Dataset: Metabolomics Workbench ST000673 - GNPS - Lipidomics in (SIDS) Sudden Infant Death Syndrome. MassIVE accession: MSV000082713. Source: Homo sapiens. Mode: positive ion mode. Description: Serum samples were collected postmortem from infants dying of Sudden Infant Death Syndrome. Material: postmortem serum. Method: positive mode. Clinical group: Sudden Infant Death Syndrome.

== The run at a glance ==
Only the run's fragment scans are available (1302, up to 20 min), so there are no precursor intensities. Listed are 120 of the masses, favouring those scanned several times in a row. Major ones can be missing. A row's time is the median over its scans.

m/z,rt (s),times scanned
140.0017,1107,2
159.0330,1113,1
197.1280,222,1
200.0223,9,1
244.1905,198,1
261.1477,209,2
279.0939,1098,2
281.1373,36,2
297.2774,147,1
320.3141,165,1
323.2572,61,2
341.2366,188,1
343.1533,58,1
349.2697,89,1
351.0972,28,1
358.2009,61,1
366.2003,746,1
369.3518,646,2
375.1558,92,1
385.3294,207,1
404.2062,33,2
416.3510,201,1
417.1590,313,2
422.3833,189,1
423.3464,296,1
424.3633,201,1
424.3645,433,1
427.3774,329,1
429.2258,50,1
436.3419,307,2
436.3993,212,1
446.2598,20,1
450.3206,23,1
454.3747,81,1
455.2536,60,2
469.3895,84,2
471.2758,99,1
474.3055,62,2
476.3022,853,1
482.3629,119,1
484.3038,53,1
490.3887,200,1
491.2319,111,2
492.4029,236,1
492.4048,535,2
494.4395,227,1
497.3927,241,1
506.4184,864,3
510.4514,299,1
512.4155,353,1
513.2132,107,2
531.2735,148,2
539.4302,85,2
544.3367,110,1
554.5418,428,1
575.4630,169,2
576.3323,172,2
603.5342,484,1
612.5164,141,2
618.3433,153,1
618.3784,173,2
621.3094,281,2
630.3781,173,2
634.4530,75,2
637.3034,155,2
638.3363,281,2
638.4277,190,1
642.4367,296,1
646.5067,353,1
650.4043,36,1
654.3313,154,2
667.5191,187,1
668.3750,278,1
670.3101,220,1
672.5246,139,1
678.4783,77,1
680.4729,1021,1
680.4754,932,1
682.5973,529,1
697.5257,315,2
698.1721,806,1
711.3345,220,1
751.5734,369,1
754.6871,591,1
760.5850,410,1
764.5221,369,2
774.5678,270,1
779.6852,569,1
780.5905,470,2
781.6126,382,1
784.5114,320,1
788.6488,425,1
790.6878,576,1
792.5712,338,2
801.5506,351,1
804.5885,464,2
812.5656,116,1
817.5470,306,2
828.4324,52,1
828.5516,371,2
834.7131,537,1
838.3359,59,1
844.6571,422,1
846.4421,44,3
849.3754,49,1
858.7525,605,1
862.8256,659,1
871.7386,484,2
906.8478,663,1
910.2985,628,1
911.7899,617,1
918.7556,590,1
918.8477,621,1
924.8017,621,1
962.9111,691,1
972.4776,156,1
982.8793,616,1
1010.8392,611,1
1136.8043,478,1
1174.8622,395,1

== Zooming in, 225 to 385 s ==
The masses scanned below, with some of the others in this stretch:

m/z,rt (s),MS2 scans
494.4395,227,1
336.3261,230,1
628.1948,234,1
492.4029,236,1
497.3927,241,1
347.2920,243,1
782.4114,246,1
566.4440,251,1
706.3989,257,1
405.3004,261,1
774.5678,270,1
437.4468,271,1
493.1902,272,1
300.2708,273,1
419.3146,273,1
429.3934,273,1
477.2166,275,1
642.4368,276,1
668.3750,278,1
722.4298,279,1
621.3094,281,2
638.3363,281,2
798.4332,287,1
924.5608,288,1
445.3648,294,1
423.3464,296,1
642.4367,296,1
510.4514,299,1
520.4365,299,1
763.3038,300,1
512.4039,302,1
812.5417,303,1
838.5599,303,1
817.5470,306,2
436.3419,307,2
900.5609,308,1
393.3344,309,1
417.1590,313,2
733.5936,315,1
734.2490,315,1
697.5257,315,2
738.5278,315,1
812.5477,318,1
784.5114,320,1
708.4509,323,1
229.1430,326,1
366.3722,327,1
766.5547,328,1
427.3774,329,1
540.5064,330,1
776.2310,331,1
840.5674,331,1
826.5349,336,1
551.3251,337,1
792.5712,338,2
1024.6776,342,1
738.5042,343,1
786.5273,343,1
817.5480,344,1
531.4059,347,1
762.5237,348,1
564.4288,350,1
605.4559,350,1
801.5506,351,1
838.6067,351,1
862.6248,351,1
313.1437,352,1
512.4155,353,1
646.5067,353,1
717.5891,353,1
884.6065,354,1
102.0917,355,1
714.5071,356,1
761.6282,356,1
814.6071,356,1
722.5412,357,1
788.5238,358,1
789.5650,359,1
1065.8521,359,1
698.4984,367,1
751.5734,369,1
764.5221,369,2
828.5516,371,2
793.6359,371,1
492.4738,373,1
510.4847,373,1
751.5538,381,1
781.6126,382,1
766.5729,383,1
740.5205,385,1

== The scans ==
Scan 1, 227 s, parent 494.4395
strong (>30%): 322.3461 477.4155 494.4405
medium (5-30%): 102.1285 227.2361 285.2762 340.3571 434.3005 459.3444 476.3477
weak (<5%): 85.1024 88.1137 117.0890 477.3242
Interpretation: Small ions: 102.1285 C6H16N+. Ranked ion formulas (unconfirmed): C31H60NOS+, score 0.14. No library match.

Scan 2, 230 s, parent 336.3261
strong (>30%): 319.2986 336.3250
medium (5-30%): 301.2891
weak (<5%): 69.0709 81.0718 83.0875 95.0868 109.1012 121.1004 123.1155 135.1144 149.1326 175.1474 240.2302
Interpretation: Ion formula C22H42NO+; adduct and structure open.
Assigned peaks: 336.3250 C22H42NO+ precursor; 319.2986 C22H39O+ loss of NH3; 301.2891 C22H37+ loss of H2O + NH3; 175.1474 C13H19+; 149.1326 C11H17+; 121.1004 C9H13+; 109.1012 C8H13+; 69.0709 C5H9+

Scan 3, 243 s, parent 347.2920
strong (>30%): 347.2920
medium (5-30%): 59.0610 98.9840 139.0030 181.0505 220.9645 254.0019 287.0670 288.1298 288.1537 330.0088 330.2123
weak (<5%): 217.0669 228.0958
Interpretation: Ion formula C21H40NaO2+; adduct and structure open. Another ion of the same compound would help confirm this.

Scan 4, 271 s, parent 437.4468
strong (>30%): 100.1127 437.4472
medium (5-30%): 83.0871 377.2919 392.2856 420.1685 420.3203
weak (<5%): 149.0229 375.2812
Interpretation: Ion C28H57N2O+, likely [M+H]+ of C28H56N2O; structure open.
Assigned peaks: 437.4472 C28H57N2O+ precursor; 100.1127 C6H14N+

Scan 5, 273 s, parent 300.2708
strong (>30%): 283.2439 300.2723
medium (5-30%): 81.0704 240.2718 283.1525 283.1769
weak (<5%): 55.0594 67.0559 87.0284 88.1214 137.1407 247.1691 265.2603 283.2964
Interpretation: Neutral losses: NH3 to 283.2439. Small ions: 81.0704 C6H9+. No confident formula. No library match.

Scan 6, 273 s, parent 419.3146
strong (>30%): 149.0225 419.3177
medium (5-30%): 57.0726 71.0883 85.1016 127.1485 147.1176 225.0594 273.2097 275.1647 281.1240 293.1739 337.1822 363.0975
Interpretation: Ion C26H43O4+, likely [M+H]+ of C26H42O4; structure open.
Chance of each structure for C26H42O4 [M+H]+: 25% Diisononyl phthalate, CC(C)CCCCCCOC(=O)c1ccccc1C(=O)OCCCCCCC(C)C; 6% Bis(3,5,5-trimethylhexyl) phthalate, CC(CCOC(=O)c1ccccc1C(=O)OCCC(C)CC(C)(C)C)CC(C)(C)C; 69% other
Assigned peaks: 419.3177 C26H43O4+ precursor; 293.1739 C17H25O4+; 275.1647 C17H23O3+; 149.0225 C8H5O3+; 147.1176 C11H15+; 127.1485 C9H19+; 85.1016 C6H13+

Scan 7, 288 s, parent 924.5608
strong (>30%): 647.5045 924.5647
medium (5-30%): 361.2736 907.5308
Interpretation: Tentatively the lipid PI 40:8 (C49H79O13P, [M+NH4]+).
Assigned peaks: 924.5647 C49H83NO13P+ precursor; 907.5308 C49H80O13P+ loss of NH3; 361.2736 C23H37O3+

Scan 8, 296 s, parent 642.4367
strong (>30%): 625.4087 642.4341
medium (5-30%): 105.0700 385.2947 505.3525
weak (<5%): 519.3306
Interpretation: Ion formula probably C38H60NO7+.
Assigned peaks: 642.4341 C38H60NO7+ precursor; 625.4087 C38H57O7+ loss of NH3; 505.3525 C30H49O6+; 385.2947 C22H41O5+; 105.0700 C8H9+

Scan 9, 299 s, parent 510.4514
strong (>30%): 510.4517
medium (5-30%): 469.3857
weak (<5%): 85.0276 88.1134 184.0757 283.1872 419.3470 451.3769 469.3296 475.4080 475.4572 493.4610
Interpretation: Neutral losses: C3H9N to 451.3769. Small ions: 85.0276 C4H5O2+. No confident formula. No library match.

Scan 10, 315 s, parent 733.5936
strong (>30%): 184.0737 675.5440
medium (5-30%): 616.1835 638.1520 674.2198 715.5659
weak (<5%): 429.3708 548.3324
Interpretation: Ranked ion formulas (unconfirmed): C40H81N2O9+, score 0.11. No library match.

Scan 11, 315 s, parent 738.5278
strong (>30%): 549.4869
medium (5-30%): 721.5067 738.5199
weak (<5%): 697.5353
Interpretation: PG 32:1, C38H73O10P, [M+NH4]+; phosphatidylglycerol (or its isomer BMP) by its class-specific fragments. Only the total of carbons and double bonds is known.
Assigned peaks: 738.5199 C38H77NO10P+ precursor; 549.4869 C35H65O4+

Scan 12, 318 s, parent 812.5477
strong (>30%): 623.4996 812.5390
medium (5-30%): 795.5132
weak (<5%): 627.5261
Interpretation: phosphatidylglycerol (or its isomer BMP); PG 38:6; C44H75O10P; [M+NH4]+.
Assigned peaks: 812.5390 C44H79NO10P+ precursor; 795.5132 C44H76O10P+ loss of NH3; 623.4996 C34H72O7P+

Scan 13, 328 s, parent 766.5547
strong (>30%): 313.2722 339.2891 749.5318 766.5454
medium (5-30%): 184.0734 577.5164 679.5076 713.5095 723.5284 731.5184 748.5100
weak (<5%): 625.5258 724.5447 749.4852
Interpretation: Neutral losses: NH3 to 749.5318, H2O + NH3 to 731.5184. No confident formula. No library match.

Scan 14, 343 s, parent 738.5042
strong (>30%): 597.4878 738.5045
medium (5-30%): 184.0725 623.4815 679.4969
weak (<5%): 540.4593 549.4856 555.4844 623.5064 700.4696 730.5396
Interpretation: Ion formula probably C41H73NO8P+.
Assigned peaks: 738.5045 C41H73NO8P+ precursor; 623.4815 C37H68O5P+; 597.4878 C39H65O4+; 184.0725 C5H15NO4P+

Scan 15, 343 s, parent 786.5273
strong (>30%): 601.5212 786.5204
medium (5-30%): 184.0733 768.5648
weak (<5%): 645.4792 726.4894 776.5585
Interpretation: Lipid: PS 36:3 (C42H76NO10P, [M+H]+). Sum composition; the individual chains are not resolved.
Assigned peaks: 786.5204 C42H77NO10P+ precursor; 601.5212 C39H69O4+

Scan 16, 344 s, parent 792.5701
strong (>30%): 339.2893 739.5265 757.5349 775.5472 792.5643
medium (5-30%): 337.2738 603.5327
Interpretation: Neutral losses: NH3 to 775.5472, H2O + NH3 to 757.5349. No confident formula. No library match.

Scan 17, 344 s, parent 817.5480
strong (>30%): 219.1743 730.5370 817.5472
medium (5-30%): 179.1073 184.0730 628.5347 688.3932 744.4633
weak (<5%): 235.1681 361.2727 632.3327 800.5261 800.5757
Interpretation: Ion formula C48H73N4O7+; adduct and structure open.
Chance of each structure for C48H69N3O7 [M+NH4]+: 8% CC(C)(C)c1cc(Cn2c(=O)n(Cc3cc(C(C)(C)C)c(O)c(C(C)(C)C)c3)c(=O)n(Cc3cc(C(C)(C)C)c(O)c(C(C)(C)CO)c3)c2=O)cc(C(C)(C)C)c1O (in silico); 6% CC(C)(C)c1cc(Cn2c(=O)n(Cc3cc(C(C)(C)C)c(O)c(C(C)(C)C)c3)c(=O)n(Cc3cc(C(C)(C)C)c(O)c(C(C)(C)C)c3O)c2=O)cc(C(C)(C)C)c1O (in silico); 86% other
Assigned peaks: 817.5472 C48H73N4O7+ precursor; 688.3932 C40H54N3O7+; 632.3327 C36H46N3O7+; 628.5347 C43H68N2O+•; 219.1743 C15H23O+; 179.1073 C11H15O2+

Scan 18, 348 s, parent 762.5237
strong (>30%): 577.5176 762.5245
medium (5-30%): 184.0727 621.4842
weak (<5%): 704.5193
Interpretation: Ion formula C40H77NO10P+; adduct and structure open.
Assigned peaks: 762.5245 C40H77NO10P+ precursor; 704.5193 C38H75NO8P+ loss of C2H2O2; 621.4842 C34H70O7P+; 577.5176 C37H69O4+; 184.0727 C5H15NO4P+

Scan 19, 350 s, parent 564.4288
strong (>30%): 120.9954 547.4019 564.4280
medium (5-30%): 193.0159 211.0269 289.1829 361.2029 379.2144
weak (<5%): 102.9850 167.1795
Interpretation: Ion formula C30H62NO6S+; adduct and structure open.
Assigned peaks: 564.4280 C30H62NO6S+ precursor; 547.4019 C30H59O6S+ loss of NH3; 379.2144 C18H35O6S+; 289.1829 C15H29O3S+; 211.0269 C6H11O6S+; 120.9954 C3H5O3S+; 102.9850 C3H3O2S+

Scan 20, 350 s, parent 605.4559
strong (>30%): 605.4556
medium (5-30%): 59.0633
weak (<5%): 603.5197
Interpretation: Ion formula C32H65N2O6S+; adduct and structure open. Another ion of the same compound would help confirm this.

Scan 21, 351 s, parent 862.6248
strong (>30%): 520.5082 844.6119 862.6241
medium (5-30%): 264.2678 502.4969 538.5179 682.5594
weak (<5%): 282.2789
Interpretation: Tentatively the lipid Hex2Cer 34:1;O2 (C46H87NO13, [M+H]+).
Assigned peaks: 862.6241 C46H88NO13+ precursor; 844.6119 C46H86NO12+ loss of H2O; 682.5594 C40H76NO7+; 538.5179 C34H68NO3+; 520.5082 C34H66NO2+; 502.4969 C34H64NO+; 264.2678 C18H34N+

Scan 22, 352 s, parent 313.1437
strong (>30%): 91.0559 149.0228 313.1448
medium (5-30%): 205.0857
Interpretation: Likely Benzyl butyl phthalate, CCCCOC(=O)c1ccccc1C(=O)OCc1ccccc1 or a close isomer (C19H20O4, [M+H]+).
Chance of each structure for C19H20O4 [M+H]+: 45% Benzyl butyl phthalate, CCCCOC(=O)c1ccccc1C(=O)OCc1ccccc1; 55% other
Assigned peaks: 313.1448 C19H21O4+ precursor; 205.0857 C12H13O3+; 149.0228 C8H5O3+

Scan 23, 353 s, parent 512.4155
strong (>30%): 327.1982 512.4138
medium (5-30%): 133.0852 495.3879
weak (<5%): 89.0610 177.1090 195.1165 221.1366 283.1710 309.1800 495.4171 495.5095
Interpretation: Ion formula probably C26H58NO8+. This spectrum alone may not be enough to confirm it.

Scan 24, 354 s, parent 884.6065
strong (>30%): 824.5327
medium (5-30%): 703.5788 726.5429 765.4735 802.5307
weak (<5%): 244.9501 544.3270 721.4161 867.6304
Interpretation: Appears at about the same time as scan 21, and the two masses fit one molecule, C46H87NO13, as [M+H]+ there and [M+Na]+ here. So this ion is probably C46H87NNaO13+.

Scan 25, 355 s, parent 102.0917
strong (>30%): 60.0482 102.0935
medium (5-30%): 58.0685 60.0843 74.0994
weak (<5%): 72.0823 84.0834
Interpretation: Ion formula probably C5H12NO+.

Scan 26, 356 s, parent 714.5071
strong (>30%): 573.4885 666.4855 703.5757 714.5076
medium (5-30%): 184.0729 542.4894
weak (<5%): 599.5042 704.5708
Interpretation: Level 4: C39H73NO8P+.
Assigned peaks: 714.5076 C39H73NO8P+ precursor; 666.4855 C38H69NO6P+ loss of CH4O2; 573.4885 C37H65O4+; 184.0729 C5H15NO4P+

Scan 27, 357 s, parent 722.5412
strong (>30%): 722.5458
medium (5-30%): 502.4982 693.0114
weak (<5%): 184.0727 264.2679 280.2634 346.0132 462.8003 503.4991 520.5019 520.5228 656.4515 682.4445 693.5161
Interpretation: Ion formula probably C40H78NNaO6P+. Another ion of the same compound would help confirm this.
Assigned peaks: 722.5458 C40H78NNaO6P+ precursor; 693.5161 C39H75NaO6P+ loss of CH3N; 280.2634 C18H34NO+

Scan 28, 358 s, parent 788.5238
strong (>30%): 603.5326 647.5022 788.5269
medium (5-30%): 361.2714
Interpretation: [M+H]+ of PE 40:8, C45H74NO8P (rule-based lipid annotation). Only the total of carbons and double bonds is known.
Assigned peaks: 788.5269 C45H75NO8P+ precursor; 603.5326 C39H71O4+

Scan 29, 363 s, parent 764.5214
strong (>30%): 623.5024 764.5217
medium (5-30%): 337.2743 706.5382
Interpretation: Ion formula C43H75NO8P+; adduct and structure open.

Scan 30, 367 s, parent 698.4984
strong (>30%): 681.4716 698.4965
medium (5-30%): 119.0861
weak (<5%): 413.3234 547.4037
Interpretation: Ion formula probably C42H68NO7+.
Chance of each structure for C42H64O7 [M+NH4]+: 14% CCCCCCCCCCCCCCCCCC(=O)OCC(O)C1OC(c2ccc(C)c(C)c2)OC2COC(c3ccc(C)c(C)c3)OC21; 86% other
Assigned peaks: 698.4965 C42H68NO7+ precursor; 681.4716 C42H65O7+ loss of NH3; 119.0861 C9H11+

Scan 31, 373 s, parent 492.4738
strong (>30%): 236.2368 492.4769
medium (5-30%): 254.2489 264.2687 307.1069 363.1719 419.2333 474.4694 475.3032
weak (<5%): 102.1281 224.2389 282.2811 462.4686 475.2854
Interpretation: Tentatively the lipid Cer 32:1;O2 (C32H63NO3, [M+H-H2O]+).
Assigned peaks: 492.4769 C32H62NO2+ precursor; 474.4694 C32H60NO+ loss of H2O; 462.4686 C31H60NO+ loss of CH2O; 264.2687 C18H34N+; 254.2489 C16H32NO+; 236.2368 C16H30N+; 102.1281 C6H16N+

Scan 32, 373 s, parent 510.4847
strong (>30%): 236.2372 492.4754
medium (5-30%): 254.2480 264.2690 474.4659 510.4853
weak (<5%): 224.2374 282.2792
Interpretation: Elutes with scan 31, and the two masses fit one molecule, C32H63NO3, as [M+H-H2O]+ there and [M+H]+ here. Tentatively the lipid Cer 32:1;O2 (C32H63NO3, [M+H]+).
Assigned peaks: 510.4853 C32H64NO3+ precursor; 492.4754 C32H62NO2+ loss of H2O; 474.4659 C32H60NO+ loss of 2 H2O; 264.2690 C18H34N+; 254.2480 C16H32NO+; 236.2372 C16H30N+; 224.2374 C15H30N+

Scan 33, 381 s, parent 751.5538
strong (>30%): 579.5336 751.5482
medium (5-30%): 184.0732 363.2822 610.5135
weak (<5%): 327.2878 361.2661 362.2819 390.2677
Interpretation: Ion formula probably C40H80O10P+.
Assigned peaks: 751.5482 C40H80O10P+ precursor; 579.5336 C37H71O4+; 327.2878 C20H39O3+

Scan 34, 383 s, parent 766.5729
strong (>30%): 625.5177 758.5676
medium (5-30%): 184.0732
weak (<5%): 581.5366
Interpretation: Ion formula C44H81NO7P+; adduct and structure open. Some main peaks are unassigned, so the spectrum may be mixed.

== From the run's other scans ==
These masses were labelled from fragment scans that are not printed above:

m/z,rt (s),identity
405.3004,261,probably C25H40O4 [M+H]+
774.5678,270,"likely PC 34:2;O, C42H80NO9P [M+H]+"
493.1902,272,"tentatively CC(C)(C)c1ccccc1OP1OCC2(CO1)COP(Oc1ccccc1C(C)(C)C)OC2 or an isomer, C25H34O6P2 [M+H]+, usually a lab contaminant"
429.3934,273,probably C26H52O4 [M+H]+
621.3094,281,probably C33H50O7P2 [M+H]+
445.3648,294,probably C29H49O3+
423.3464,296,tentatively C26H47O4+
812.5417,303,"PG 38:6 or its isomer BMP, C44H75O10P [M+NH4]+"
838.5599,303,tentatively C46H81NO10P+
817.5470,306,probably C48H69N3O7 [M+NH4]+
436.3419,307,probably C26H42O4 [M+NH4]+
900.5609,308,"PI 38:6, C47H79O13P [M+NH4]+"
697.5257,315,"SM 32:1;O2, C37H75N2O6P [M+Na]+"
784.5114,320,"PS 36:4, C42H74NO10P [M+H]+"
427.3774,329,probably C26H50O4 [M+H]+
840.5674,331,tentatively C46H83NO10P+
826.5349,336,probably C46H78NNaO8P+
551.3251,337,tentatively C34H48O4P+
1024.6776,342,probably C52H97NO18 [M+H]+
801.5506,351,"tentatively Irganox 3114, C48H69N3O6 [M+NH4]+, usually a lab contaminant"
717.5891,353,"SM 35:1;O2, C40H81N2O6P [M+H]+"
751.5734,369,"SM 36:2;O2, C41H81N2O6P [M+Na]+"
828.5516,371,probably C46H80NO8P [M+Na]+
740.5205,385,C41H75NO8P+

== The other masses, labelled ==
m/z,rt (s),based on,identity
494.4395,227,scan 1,unknown
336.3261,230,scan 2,C22H42NO+
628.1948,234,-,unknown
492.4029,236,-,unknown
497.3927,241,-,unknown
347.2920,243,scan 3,probably C21H40NaO2+
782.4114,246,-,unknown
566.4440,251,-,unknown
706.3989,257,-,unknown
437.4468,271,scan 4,probably C28H56N2O [M+H]+
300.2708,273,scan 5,unknown
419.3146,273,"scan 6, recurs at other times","probably C26H42O4 [M+H]+ (perhaps background, or a peak's tail)"
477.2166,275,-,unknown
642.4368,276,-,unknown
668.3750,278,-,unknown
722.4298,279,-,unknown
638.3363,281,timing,probably [M+NH4]+ of the molecule that gives 621.3094 (C33H50O7P2)
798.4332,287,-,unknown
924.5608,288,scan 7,"tentatively PI 40:8, C49H79O13P [M+NH4]+"
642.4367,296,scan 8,tentatively C38H60NO7+
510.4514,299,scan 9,unknown
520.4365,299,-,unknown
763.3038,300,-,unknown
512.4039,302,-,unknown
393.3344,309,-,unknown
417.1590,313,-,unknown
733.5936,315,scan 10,unknown
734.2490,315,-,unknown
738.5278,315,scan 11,"PG 32:1 or its isomer BMP, C38H73O10P [M+NH4]+"
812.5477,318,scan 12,"PG 38:6 or its isomer BMP, C44H75O10P [M+NH4]+"
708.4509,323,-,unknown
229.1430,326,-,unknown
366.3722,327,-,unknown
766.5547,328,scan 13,unknown
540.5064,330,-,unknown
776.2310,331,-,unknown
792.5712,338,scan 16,unknown
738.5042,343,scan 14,tentatively C41H73NO8P+
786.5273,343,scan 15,"PS 36:3, C42H76NO10P [M+H]+"
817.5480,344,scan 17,C48H73N4O7+
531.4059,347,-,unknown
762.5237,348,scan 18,C40H77NO10P+
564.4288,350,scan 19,C30H62NO6S+
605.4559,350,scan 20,probably C32H65N2O6S+
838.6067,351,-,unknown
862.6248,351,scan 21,"tentatively Hex2Cer 34:1;O2, C46H87NO13 [M+H]+"
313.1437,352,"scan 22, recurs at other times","likely Benzyl butyl phthalate or an isomer, C19H20O4 [M+H]+, usually a lab contaminant (perhaps background, or a peak's tail)"
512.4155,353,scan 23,tentatively C26H58NO8+
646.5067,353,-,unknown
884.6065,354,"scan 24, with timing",probably [M+Na]+ of the molecule that gives 862.6248 (tentatively Hex2Cer 34:1;O2)
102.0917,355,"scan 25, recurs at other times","tentatively C5H12NO+ (perhaps background, or a peak's tail)"
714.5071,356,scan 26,C39H73NO8P+
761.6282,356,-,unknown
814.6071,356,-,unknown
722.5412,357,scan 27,tentatively C40H78NNaO6P+
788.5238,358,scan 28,"PE 40:8, C45H74NO8P [M+H]+"
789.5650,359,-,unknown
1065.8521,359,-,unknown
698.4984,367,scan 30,tentatively C42H68NO7+
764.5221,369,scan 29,probably C43H75NO8P+
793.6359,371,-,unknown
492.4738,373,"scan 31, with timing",probably [M+H-H2O]+ of the molecule that gives 510.4847 (tentatively Cer 32:1;O2)
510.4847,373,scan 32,"tentatively Cer 32:1;O2, C32H63NO3 [M+H]+"
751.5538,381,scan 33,tentatively C40H80O10P+
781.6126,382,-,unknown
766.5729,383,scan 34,probably C44H81NO7P+ (the spectrum may be mixed)

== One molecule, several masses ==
- At 281 s, 2 masses probably come from one molecule, C33H50O7P2: 621.3094 [M+H]+ and 638.3363 [M+NH4]+.
- At 351 s, 2 masses probably come from one molecule, tentatively Hex2Cer 34:1;O2 (C46H87NO13): 862.6248 [M+H]+ and 884.6065 [M+Na]+.
- At 373 s, 2 masses probably come from one molecule, tentatively Cer 32:1;O2 (C32H63NO3): 510.4847 [M+H]+ and 492.4738 [M+H-H2O]+.